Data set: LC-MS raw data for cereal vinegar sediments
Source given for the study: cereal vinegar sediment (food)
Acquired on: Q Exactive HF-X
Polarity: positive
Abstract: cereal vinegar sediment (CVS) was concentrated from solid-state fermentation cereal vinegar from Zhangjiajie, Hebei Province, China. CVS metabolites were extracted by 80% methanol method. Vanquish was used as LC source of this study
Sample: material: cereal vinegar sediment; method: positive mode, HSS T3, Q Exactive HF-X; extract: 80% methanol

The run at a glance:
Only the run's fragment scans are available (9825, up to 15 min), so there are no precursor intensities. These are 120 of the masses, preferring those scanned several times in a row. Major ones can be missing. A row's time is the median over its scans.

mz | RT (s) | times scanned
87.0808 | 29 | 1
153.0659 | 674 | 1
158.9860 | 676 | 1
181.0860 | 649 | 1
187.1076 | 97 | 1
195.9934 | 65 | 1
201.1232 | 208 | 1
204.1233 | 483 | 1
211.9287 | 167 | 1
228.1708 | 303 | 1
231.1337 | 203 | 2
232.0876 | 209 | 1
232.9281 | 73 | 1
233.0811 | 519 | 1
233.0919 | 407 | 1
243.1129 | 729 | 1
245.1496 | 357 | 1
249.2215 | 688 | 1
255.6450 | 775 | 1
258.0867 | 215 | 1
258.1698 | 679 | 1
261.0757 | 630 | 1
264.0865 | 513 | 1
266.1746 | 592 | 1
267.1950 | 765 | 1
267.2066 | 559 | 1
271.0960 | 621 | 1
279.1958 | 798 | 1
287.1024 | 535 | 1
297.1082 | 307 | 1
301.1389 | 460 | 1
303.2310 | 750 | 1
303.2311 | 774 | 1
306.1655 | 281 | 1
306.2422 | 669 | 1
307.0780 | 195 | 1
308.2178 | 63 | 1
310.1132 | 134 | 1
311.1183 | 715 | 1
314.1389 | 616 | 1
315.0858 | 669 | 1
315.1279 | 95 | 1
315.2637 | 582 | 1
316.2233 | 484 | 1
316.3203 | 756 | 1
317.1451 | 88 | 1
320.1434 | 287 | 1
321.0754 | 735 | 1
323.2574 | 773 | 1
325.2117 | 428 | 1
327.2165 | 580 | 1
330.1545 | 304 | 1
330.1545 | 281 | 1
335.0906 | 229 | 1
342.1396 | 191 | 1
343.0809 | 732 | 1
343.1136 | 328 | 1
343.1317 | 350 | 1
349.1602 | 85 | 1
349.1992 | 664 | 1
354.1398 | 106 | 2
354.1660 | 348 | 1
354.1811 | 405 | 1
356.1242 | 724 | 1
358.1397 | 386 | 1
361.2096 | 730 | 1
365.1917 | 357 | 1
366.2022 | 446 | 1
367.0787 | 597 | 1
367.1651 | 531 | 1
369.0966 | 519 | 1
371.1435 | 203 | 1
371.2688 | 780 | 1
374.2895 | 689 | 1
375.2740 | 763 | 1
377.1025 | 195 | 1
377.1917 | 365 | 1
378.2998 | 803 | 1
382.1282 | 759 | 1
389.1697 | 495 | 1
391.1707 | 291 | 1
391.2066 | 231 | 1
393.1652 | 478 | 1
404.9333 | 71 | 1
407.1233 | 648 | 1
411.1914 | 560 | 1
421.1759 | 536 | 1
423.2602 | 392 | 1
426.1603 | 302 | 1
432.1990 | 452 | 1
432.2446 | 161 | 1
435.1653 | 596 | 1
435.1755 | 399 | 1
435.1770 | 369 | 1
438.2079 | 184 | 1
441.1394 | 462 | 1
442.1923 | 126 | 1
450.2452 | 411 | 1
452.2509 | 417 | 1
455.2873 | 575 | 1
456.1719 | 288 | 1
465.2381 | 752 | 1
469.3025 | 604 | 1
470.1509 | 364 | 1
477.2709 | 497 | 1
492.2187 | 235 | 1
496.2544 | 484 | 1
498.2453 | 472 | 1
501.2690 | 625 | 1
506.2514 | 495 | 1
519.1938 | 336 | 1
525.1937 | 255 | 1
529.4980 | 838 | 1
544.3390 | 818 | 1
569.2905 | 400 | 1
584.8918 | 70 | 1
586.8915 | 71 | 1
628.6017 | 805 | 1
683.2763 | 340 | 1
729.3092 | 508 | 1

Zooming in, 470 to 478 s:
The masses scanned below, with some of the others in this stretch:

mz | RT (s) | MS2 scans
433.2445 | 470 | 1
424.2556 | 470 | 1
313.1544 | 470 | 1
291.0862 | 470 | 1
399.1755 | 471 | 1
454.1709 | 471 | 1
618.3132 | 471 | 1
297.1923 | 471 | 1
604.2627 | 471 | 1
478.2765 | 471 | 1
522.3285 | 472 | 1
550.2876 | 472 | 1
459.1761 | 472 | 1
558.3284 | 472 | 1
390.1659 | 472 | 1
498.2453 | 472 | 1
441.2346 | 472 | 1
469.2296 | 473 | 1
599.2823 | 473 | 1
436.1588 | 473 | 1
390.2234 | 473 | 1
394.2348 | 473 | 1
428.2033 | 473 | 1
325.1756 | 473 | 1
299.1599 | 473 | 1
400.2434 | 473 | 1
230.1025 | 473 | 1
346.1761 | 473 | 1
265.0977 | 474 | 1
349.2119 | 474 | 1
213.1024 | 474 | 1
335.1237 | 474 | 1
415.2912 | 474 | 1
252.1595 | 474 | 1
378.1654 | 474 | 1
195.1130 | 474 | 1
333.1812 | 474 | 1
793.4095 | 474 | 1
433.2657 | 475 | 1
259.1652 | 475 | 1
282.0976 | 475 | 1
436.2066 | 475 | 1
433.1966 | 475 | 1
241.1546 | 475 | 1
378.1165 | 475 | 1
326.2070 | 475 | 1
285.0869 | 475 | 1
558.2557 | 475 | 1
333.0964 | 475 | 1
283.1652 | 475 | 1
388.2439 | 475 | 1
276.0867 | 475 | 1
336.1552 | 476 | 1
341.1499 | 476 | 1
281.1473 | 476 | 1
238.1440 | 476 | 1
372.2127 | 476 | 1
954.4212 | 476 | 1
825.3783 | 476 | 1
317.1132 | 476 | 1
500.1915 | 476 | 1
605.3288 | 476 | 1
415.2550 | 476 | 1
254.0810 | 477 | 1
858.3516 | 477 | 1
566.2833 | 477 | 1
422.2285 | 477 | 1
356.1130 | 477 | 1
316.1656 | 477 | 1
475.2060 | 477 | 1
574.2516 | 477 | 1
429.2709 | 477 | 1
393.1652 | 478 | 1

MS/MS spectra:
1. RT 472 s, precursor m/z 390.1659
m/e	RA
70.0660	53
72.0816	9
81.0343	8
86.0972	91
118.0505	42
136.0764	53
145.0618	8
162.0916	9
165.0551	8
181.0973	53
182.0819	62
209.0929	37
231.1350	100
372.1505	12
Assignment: Ion formula probably C19H24N3O6+.
Peaks:
  70.0660: C4H8N+
  72.0816: C4H10N+
  81.0343: C5H5O+
  86.0972: C5H12N+
  118.0505: C4H8NO3+
  136.0764: C8H10NO+
  145.0618: C5H9N2O3+
  162.0916: C10H12NO+
  165.0551: C9H9O3+
  181.0973: C9H13N2O2+
  182.0819: C9H12NO3+
  209.0929: C10H13N2O3+
  231.1350: C10H19N2O4+

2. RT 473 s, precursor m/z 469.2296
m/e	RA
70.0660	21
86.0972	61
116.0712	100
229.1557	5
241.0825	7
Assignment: Ion formula C21H33N4O8+; adduct and structure open. Likely class: Polypeptides.
Peaks:
  70.0660: C4H8N+
  86.0972: C5H12N+
  116.0712: C5H10NO2+
  229.1557: C11H21N2O3+
  241.0825: C10H13N2O5+

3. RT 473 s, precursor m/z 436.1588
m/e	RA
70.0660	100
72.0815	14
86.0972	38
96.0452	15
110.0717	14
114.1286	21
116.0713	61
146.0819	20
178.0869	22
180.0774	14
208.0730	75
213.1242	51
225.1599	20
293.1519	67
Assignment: Small ions: 146.0819 C6H12NO3+, 116.0713 C5H10NO2+, 114.1286 C7H16N+, 110.0717 C5H8N3+, 96.0452 C5H6NO+, 86.0972 C5H12N+, 72.0815 C4H10N+, 70.0660 C4H8N+. Ranked ion formulas (unconfirmed): C15H27N5O8P+, score 0.17. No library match.

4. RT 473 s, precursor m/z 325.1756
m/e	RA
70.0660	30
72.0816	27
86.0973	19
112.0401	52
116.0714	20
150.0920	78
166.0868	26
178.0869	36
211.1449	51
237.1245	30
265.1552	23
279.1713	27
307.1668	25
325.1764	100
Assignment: Ion formula C16H25N2O5+; adduct and structure open.
Peaks:
  70.0660: C4H8N+
  72.0816: C4H10N+
  86.0973: C5H12N+
  112.0401: C5H6NO2+
  116.0714: C5H10NO2+
  150.0920: C9H12NO+
  166.0868: C9H12NO2+
  178.0869: C10H12NO2+
  211.1449: C11H19N2O2+
  237.1245: C12H17N2O3+
  265.1552: C14H21N2O3+
  279.1713: C15H23N2O3+
  307.1668: C16H23N2O4+
  325.1764: precursor

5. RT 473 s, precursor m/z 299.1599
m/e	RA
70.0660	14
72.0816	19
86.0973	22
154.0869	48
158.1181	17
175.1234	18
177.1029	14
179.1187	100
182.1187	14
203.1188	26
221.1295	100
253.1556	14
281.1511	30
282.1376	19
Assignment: Ion formula C14H23N2O5+; adduct and structure open.
Peaks:
  70.0660: C4H8N+
  72.0816: C4H10N+
  86.0973: C5H12N+
  154.0869: C8H12NO2+
  158.1181: C8H16NO2+
  175.1234: C11H15N2+
  177.1029: C10H13N2O+
  179.1187: C10H15N2O+
  182.1187: C10H16NO2+
  203.1188: C12H15N2O+
  221.1295: C12H17N2O2+
  253.1556: C13H21N2O3+
  281.1511: C14H21N2O4+

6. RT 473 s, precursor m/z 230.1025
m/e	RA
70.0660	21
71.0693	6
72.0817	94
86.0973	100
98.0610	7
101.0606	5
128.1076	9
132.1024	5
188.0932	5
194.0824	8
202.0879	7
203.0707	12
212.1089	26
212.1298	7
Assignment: Ion C10H16NO5+, likely [M+H]+ of C10H15NO5; structure open. Likely class: Carboxylic acids and derivatives.
Peaks:
  70.0660: C4H8N+
  72.0817: C4H10N+
  86.0973: C5H12N+
  98.0610: C5H8NO+
  101.0606: C5H9O2+
  128.1076: C7H14NO+
  132.1024: C6H14NO2+
  188.0932: C8H14NO4+
  194.0824: C10H12NO3+

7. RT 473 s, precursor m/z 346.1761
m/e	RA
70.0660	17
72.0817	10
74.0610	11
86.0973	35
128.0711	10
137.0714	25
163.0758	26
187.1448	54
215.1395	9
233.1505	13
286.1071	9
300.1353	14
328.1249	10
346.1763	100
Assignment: Ion formula probably C18H24N3O4+.
Peaks:
  70.0660: C4H8N+
  72.0817: C4H10N+
  74.0610: C3H8NO+
  86.0973: C5H12N+
  128.0711: C6H10NO2+
  137.0714: C7H9N2O+
  163.0758: C10H11O2+
  187.1448: C9H19N2O2+
  215.1395: C10H19N2O3+
  300.1353: C16H18N3O3+
  346.1763: precursor

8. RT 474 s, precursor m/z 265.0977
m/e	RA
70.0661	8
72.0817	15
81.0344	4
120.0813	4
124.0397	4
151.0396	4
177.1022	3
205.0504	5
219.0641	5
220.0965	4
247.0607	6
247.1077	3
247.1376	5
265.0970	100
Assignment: Small ions: 81.0344 C5H5O+, 72.0817 C4H10N+, 70.0661 C4H8N+. No confident formula. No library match.

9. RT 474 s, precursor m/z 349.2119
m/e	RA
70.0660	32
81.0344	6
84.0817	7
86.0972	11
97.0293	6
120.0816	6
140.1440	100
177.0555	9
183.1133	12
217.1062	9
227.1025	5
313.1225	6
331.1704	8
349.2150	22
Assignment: Ion C19H29N2O4+, likely [M+H]+ of C19H28N2O4; structure open. Likely class: Carboxylic acids and derivatives.
Peaks:
  70.0660: C4H8N+
  81.0344: C5H5O+
  84.0817: C5H10N+
  86.0972: C5H12N+
  97.0293: C5H5O2+
  120.0816: C8H10N+
  140.1440: C9H18N+
  177.0555: C10H9O3+
  183.1133: C9H15N2O2+
  349.2150: precursor

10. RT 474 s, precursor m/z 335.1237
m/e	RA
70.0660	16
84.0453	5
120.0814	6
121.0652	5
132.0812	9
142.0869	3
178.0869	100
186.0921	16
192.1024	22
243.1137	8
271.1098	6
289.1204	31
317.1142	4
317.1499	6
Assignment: Ion C16H19N2O6+, likely [M+H]+ of C16H18N2O6; structure open.
Peaks:
  70.0660: C4H8N+
  84.0453: C4H6NO+
  120.0814: C8H10N+
  121.0652: C8H9O+
  132.0812: C9H10N+
  178.0869: C10H12NO2+
  186.0921: C12H12NO+
  192.1024: C11H14NO2+
  243.1137: C14H15N2O2+
  271.1098: C15H15N2O3+
  289.1204: C15H17N2O4+

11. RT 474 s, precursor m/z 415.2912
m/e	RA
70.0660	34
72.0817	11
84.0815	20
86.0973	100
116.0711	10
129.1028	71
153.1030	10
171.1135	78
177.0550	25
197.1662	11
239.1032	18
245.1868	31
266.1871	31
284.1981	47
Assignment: Ion C20H39N4O5+, likely [M+H]+ of C20H38N4O5; structure open.
Peaks:
  70.0660: C4H8N+
  72.0817: C4H10N+
  84.0815: C5H10N+
  86.0973: C5H12N+
  116.0711: C5H10NO2+
  129.1028: C6H13N2O+
  153.1030: C8H13N2O+
  171.1135: C8H15N2O2+
  177.0550: C10H9O3+
  197.1662: C11H21N2O+
  245.1868: C12H25N2O3+
  266.1871: C14H24N3O2+
  284.1981: C14H26N3O3+

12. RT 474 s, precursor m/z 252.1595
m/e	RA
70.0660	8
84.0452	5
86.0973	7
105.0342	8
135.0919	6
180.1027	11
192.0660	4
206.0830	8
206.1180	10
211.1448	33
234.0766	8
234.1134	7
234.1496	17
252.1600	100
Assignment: Ion formula probably C14H22NO3+.
Peaks:
  70.0660: C4H8N+
  84.0452: C4H6NO+
  86.0973: C5H12N+
  105.0342: C7H5O+
  180.1027: C10H14NO2+
  206.1180: C12H16NO2+
  234.1496: C14H20NO2+
  252.1600: precursor

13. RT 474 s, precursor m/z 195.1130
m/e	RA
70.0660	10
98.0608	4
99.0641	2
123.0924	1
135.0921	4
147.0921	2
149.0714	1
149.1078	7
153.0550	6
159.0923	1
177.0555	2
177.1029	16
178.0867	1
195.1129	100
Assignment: Ion formula C10H15N2O2+; adduct and structure open.
Peaks:
  70.0660: C4H8N+
  98.0608: C5H8NO+
  123.0924: C7H11N2+
  135.0921: C8H11N2+
  147.0921: C9H11N2+
  149.0714: C8H9N2O+
  149.1078: C9H13N2+
  159.0923: C10H11N2+
  177.1029: C10H13N2O+
  178.0867: C10H12NO2+
  195.1129: precursor

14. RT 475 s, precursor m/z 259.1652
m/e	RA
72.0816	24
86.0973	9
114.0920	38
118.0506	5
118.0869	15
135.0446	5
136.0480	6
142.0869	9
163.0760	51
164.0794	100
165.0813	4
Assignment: Ion C12H23N2O4+, likely [M+H]+ of C12H22N2O4; structure open. Likely class: Carboxylic acids and derivatives.
Peaks:
  72.0816: C4H10N+
  86.0973: C5H12N+
  114.0920: C6H12NO+
  118.0506: C4H8NO3+
  118.0869: C5H12NO2+
  135.0446: C8H7O2+
  142.0869: C7H12NO2+
  163.0760: C10H11O2+

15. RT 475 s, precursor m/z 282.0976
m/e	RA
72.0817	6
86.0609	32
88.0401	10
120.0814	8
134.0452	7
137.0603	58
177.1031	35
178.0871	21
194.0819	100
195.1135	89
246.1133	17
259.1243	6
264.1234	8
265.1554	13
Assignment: Ion formula probably C13H16NO6+.
Peaks:
  72.0817: C4H10N+
  86.0609: C4H8NO+
  88.0401: C3H6NO2+
  120.0814: C8H10N+
  134.0452: C4H8NO4+
  137.0603: C8H9O2+
  178.0871: C10H12NO2+
  194.0819: C10H12NO3+

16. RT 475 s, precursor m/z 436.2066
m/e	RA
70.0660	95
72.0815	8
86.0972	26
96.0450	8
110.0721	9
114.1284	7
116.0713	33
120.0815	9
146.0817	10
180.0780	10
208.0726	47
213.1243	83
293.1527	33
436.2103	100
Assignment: Ion C21H30N3O7+, likely [M+H]+ of C21H29N3O7; structure open.
Peaks:
  70.0660: C4H8N+
  72.0815: C4H10N+
  86.0972: C5H12N+
  96.0450: C5H6NO+
  110.0721: C5H8N3+
  114.1284: C7H16N+
  116.0713: C5H10NO2+
  120.0815: C8H10N+
  146.0817: C6H12NO3+
  180.0780: C8H10N3O2+
  208.0726: C9H10N3O3+
  213.1243: C10H17N2O3+
  293.1527: C18H19N3O+•
  436.2103: precursor

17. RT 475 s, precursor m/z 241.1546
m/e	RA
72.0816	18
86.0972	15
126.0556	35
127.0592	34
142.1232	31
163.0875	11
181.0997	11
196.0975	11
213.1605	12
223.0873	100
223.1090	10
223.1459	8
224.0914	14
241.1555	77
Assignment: Ion formula probably C12H21N2O3+.

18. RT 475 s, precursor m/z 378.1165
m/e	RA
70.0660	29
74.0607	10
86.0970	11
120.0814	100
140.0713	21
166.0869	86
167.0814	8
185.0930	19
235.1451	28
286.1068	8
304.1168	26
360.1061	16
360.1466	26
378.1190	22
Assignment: Ion formula probably C18H20NO8+. This spectrum alone may not be enough to confirm it.
Peaks:
  70.0660: C4H8N+
  74.0607: C3H8NO+
  86.0970: C5H12N+
  120.0814: C8H10N+
  140.0713: C7H10NO2+
  166.0869: C9H12NO2+
  378.1190: precursor

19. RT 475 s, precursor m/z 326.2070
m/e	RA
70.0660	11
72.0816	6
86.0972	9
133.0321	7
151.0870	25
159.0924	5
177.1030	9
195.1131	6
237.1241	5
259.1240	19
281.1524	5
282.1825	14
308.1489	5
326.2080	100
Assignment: Ion formula probably C16H28N3O4+. Another ion of the same compound would help confirm this.
Peaks:
  70.0660: C4H8N+
  72.0816: C4H10N+
  86.0972: C5H12N+
  151.0870: C8H11N2O+
  159.0924: C10H11N2+
  177.1030: C10H13N2O+
  195.1131: C10H15N2O2+
  237.1241: C12H17N2O3+
  282.1825: C14H24N3O3+
  326.2080: precursor

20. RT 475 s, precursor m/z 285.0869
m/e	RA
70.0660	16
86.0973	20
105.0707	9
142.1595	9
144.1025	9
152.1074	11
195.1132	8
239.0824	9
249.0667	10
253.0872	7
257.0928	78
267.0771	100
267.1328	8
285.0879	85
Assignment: Ion formula probably C15H13N2O4+.
Peaks:
  105.0707: C8H9+
  239.0824: C14H11N2O2+
  249.0667: C15H9N2O2+
  257.0928: C14H13N2O3+
  267.0771: C15H11N2O3+
  285.0879: precursor

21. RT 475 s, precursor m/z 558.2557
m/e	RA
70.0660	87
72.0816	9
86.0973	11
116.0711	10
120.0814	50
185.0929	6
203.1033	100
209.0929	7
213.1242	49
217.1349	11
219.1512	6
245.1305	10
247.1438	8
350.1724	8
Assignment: Small ions: 120.0814 C8H10N+, 116.0711 C5H10NO2+, 86.0973 C5H12N+, 72.0816 C4H10N+, 70.0660 C4H8N+. No confident formula. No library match.

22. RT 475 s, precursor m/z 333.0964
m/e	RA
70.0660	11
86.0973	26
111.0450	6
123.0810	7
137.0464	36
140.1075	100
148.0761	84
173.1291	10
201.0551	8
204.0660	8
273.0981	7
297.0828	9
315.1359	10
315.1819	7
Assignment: Small ions: 173.1291 C8H17N2O2+, 140.1075 C8H14NO+, 137.0464 C5H5N4O+, 123.0810 C8H11O+, 111.0450 C6H7O2+, 86.0973 C5H12N+, 70.0660 C4H8N+. No confident formula. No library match.

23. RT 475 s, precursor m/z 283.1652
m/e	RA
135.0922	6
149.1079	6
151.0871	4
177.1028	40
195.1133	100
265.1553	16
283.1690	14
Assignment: Ion formula C14H23N2O4+; adduct and structure open.
Peaks:
  135.0922: C8H11N2+
  149.1079: C9H13N2+
  177.1028: C10H13N2O+
  195.1133: C10H15N2O2+
  265.1553: C14H21N2O3+
  283.1690: precursor

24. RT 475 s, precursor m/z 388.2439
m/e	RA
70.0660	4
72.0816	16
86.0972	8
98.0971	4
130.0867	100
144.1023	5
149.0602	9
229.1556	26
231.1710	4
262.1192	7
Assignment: Ion C18H34N3O6+, likely [M+H]+ of C18H33N3O6; structure open.
Peaks:
  72.0816: C4H10N+
  86.0972: C5H12N+
  130.0867: C6H12NO2+
  144.1023: C7H14NO2+
  149.0602: C9H9O2+
  229.1556: C11H21N2O3+

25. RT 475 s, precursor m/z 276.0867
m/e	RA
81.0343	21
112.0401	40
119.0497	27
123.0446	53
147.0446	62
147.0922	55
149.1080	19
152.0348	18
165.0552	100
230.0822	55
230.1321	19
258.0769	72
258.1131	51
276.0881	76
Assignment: Ion C14H14NO5+, likely [M+H]+ of C14H13NO5; structure open.
Peaks:
  81.0343: C5H5O+
  112.0401: C5H6NO2+
  119.0497: C8H7O+
  123.0446: C7H7O2+
  147.0446: C9H7O2+
  152.0348: C7H6NO3+
  165.0552: C9H9O3+
  230.0822: C13H12NO3+
  258.0769: C14H12NO4+
  276.0881: precursor

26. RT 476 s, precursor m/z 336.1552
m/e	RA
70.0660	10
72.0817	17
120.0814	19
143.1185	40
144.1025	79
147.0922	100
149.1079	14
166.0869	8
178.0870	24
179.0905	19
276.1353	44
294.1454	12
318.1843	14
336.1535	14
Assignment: Mass differences fit C2H2O to 294.1454, C2H4O2 to 276.1353. Ranked ion formulas (unconfirmed): C16H22N3O5+, score 0.64. Top candidate: [M+H]+ of C16H21N3O5. Assuming C16H22N3O5+: fragment formulas: 294.1454 C14H20N3O4+, 276.1353 C14H18N3O3+, 178.0870 C10H12NO2+, 166.0869 C9H12NO2+, 149.1079 C9H13N2+, 147.0922 C9H11N2+, 144.1025 C7H14NO2+, 143.1185 C7H15N2O+, 120.0814 C8H10N+, 72.0817 C4H10N+, 70.0660 C4H8N+. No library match.

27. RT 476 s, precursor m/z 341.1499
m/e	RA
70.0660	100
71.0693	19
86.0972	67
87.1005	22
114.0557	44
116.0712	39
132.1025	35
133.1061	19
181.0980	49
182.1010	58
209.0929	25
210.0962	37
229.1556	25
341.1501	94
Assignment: Small ions: 132.1025 C6H14NO2+, 116.0712 C5H10NO2+, 114.0557 C5H8NO2+, 86.0972 C5H12N+, 70.0660 C4H8N+. No confident formula. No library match.

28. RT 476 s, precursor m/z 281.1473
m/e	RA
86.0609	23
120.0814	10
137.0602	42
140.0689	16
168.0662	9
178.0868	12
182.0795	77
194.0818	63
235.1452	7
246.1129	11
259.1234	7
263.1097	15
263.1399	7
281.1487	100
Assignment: Ion C12H22N2NaO4+, likely [M+Na]+ of C12H22N2O4; structure open. Likely class: Carboxylic acids and derivatives. Another ion of the same compound would help confirm this.
Peaks:
  86.0609: C4H8NO+
  120.0814: C8H10N+
  137.0602: C8H9O2+
  140.0689: C5H11NNaO2+
  168.0662: C8H10NO3+
  178.0868: C10H12NO2+
  182.0795: C7H13NNaO3+
  194.0818: C10H12NO3+
  281.1487: precursor

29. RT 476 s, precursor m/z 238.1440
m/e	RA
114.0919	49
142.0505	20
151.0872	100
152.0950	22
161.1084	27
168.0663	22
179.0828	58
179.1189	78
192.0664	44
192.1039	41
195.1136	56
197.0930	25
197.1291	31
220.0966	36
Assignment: Mass differences fit C2H6O to 192.1039. Small ions: 168.0663 C8H10NO3+, 161.1084 C10H13N2+, 142.0505 C6H8NO3+, 114.0919 C6H12NO+. No confident formula. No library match.

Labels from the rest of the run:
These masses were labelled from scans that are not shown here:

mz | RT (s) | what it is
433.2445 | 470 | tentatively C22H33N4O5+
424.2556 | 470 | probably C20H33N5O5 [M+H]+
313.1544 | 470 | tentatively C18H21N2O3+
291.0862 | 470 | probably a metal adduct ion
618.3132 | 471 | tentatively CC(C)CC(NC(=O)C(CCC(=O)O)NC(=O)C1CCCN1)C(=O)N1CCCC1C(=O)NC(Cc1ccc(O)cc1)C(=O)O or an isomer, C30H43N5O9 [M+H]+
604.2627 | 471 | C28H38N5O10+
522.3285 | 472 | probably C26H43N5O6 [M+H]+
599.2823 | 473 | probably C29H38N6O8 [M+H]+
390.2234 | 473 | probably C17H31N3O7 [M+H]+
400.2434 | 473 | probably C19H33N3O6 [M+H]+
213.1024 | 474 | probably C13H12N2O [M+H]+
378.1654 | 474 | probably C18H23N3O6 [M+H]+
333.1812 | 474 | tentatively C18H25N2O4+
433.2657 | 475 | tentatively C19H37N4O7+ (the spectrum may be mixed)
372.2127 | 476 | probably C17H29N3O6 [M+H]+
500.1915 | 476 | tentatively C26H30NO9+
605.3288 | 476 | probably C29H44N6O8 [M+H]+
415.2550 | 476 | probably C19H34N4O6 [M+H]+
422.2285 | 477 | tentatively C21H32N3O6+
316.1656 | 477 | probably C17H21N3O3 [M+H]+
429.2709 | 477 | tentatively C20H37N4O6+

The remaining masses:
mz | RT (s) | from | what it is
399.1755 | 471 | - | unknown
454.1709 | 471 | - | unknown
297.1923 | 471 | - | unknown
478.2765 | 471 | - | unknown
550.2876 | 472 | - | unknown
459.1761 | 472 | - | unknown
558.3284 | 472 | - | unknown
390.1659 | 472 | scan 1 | tentatively C19H24N3O6+
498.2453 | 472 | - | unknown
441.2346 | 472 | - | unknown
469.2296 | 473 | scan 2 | C21H33N4O8+
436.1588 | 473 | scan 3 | unknown
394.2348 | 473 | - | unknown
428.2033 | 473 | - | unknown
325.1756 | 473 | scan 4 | C16H25N2O5+
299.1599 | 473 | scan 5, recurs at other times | C14H23N2O5+ (perhaps background, or a peak's tail)
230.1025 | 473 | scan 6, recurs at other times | probably C10H15NO5 [M+H]+ (perhaps background, or a peak's tail)
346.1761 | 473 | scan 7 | tentatively C18H24N3O4+
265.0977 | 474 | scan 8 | unknown
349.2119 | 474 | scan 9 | probably C19H28N2O4 [M+H]+
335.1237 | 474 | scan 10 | probably C16H18N2O6 [M+H]+
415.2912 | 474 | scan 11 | probably C20H38N4O5 [M+H]+
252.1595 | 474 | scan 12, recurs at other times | tentatively C14H22NO3+ (perhaps background, or a peak's tail)
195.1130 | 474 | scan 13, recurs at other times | C10H15N2O2+ (perhaps background, or a peak's tail)
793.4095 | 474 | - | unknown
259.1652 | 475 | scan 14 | probably C12H22N2O4 [M+H]+
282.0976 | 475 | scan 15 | tentatively C13H16NO6+
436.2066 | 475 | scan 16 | probably C21H29N3O7 [M+H]+
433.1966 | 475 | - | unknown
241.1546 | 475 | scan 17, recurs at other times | tentatively C12H21N2O3+ (perhaps background, or a peak's tail)
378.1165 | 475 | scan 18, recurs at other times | tentatively C18H20NO8+ (perhaps background, or a peak's tail)
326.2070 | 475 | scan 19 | tentatively C16H28N3O4+
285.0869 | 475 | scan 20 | tentatively C15H13N2O4+
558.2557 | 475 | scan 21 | unknown
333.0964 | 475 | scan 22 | unknown
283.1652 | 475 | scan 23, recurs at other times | C14H23N2O4+ (perhaps background, or a peak's tail)
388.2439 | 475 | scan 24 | probably C18H33N3O6 [M+H]+
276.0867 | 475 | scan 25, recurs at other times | probably C14H13NO5 [M+H]+ (perhaps background, or a peak's tail)
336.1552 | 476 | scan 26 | unknown
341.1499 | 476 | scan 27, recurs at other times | unknown (perhaps background, or a peak's tail)
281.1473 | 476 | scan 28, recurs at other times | probably C12H22N2O4 [M+Na]+ (perhaps background, or a peak's tail)
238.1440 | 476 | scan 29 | unknown
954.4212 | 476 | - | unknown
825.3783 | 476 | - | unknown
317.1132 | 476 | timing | probably [M+H-H2O]+ of the molecule that gives 335.1237 (C16H18N2O6)
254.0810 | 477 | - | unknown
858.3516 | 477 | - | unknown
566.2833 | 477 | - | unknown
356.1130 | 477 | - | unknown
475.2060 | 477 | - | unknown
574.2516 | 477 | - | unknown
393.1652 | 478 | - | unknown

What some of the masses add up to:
- At 474 s, 2 masses probably come from one molecule, C16H18N2O6: 335.1237 [M+H]+ and 317.1132 [M+H-H2O]+.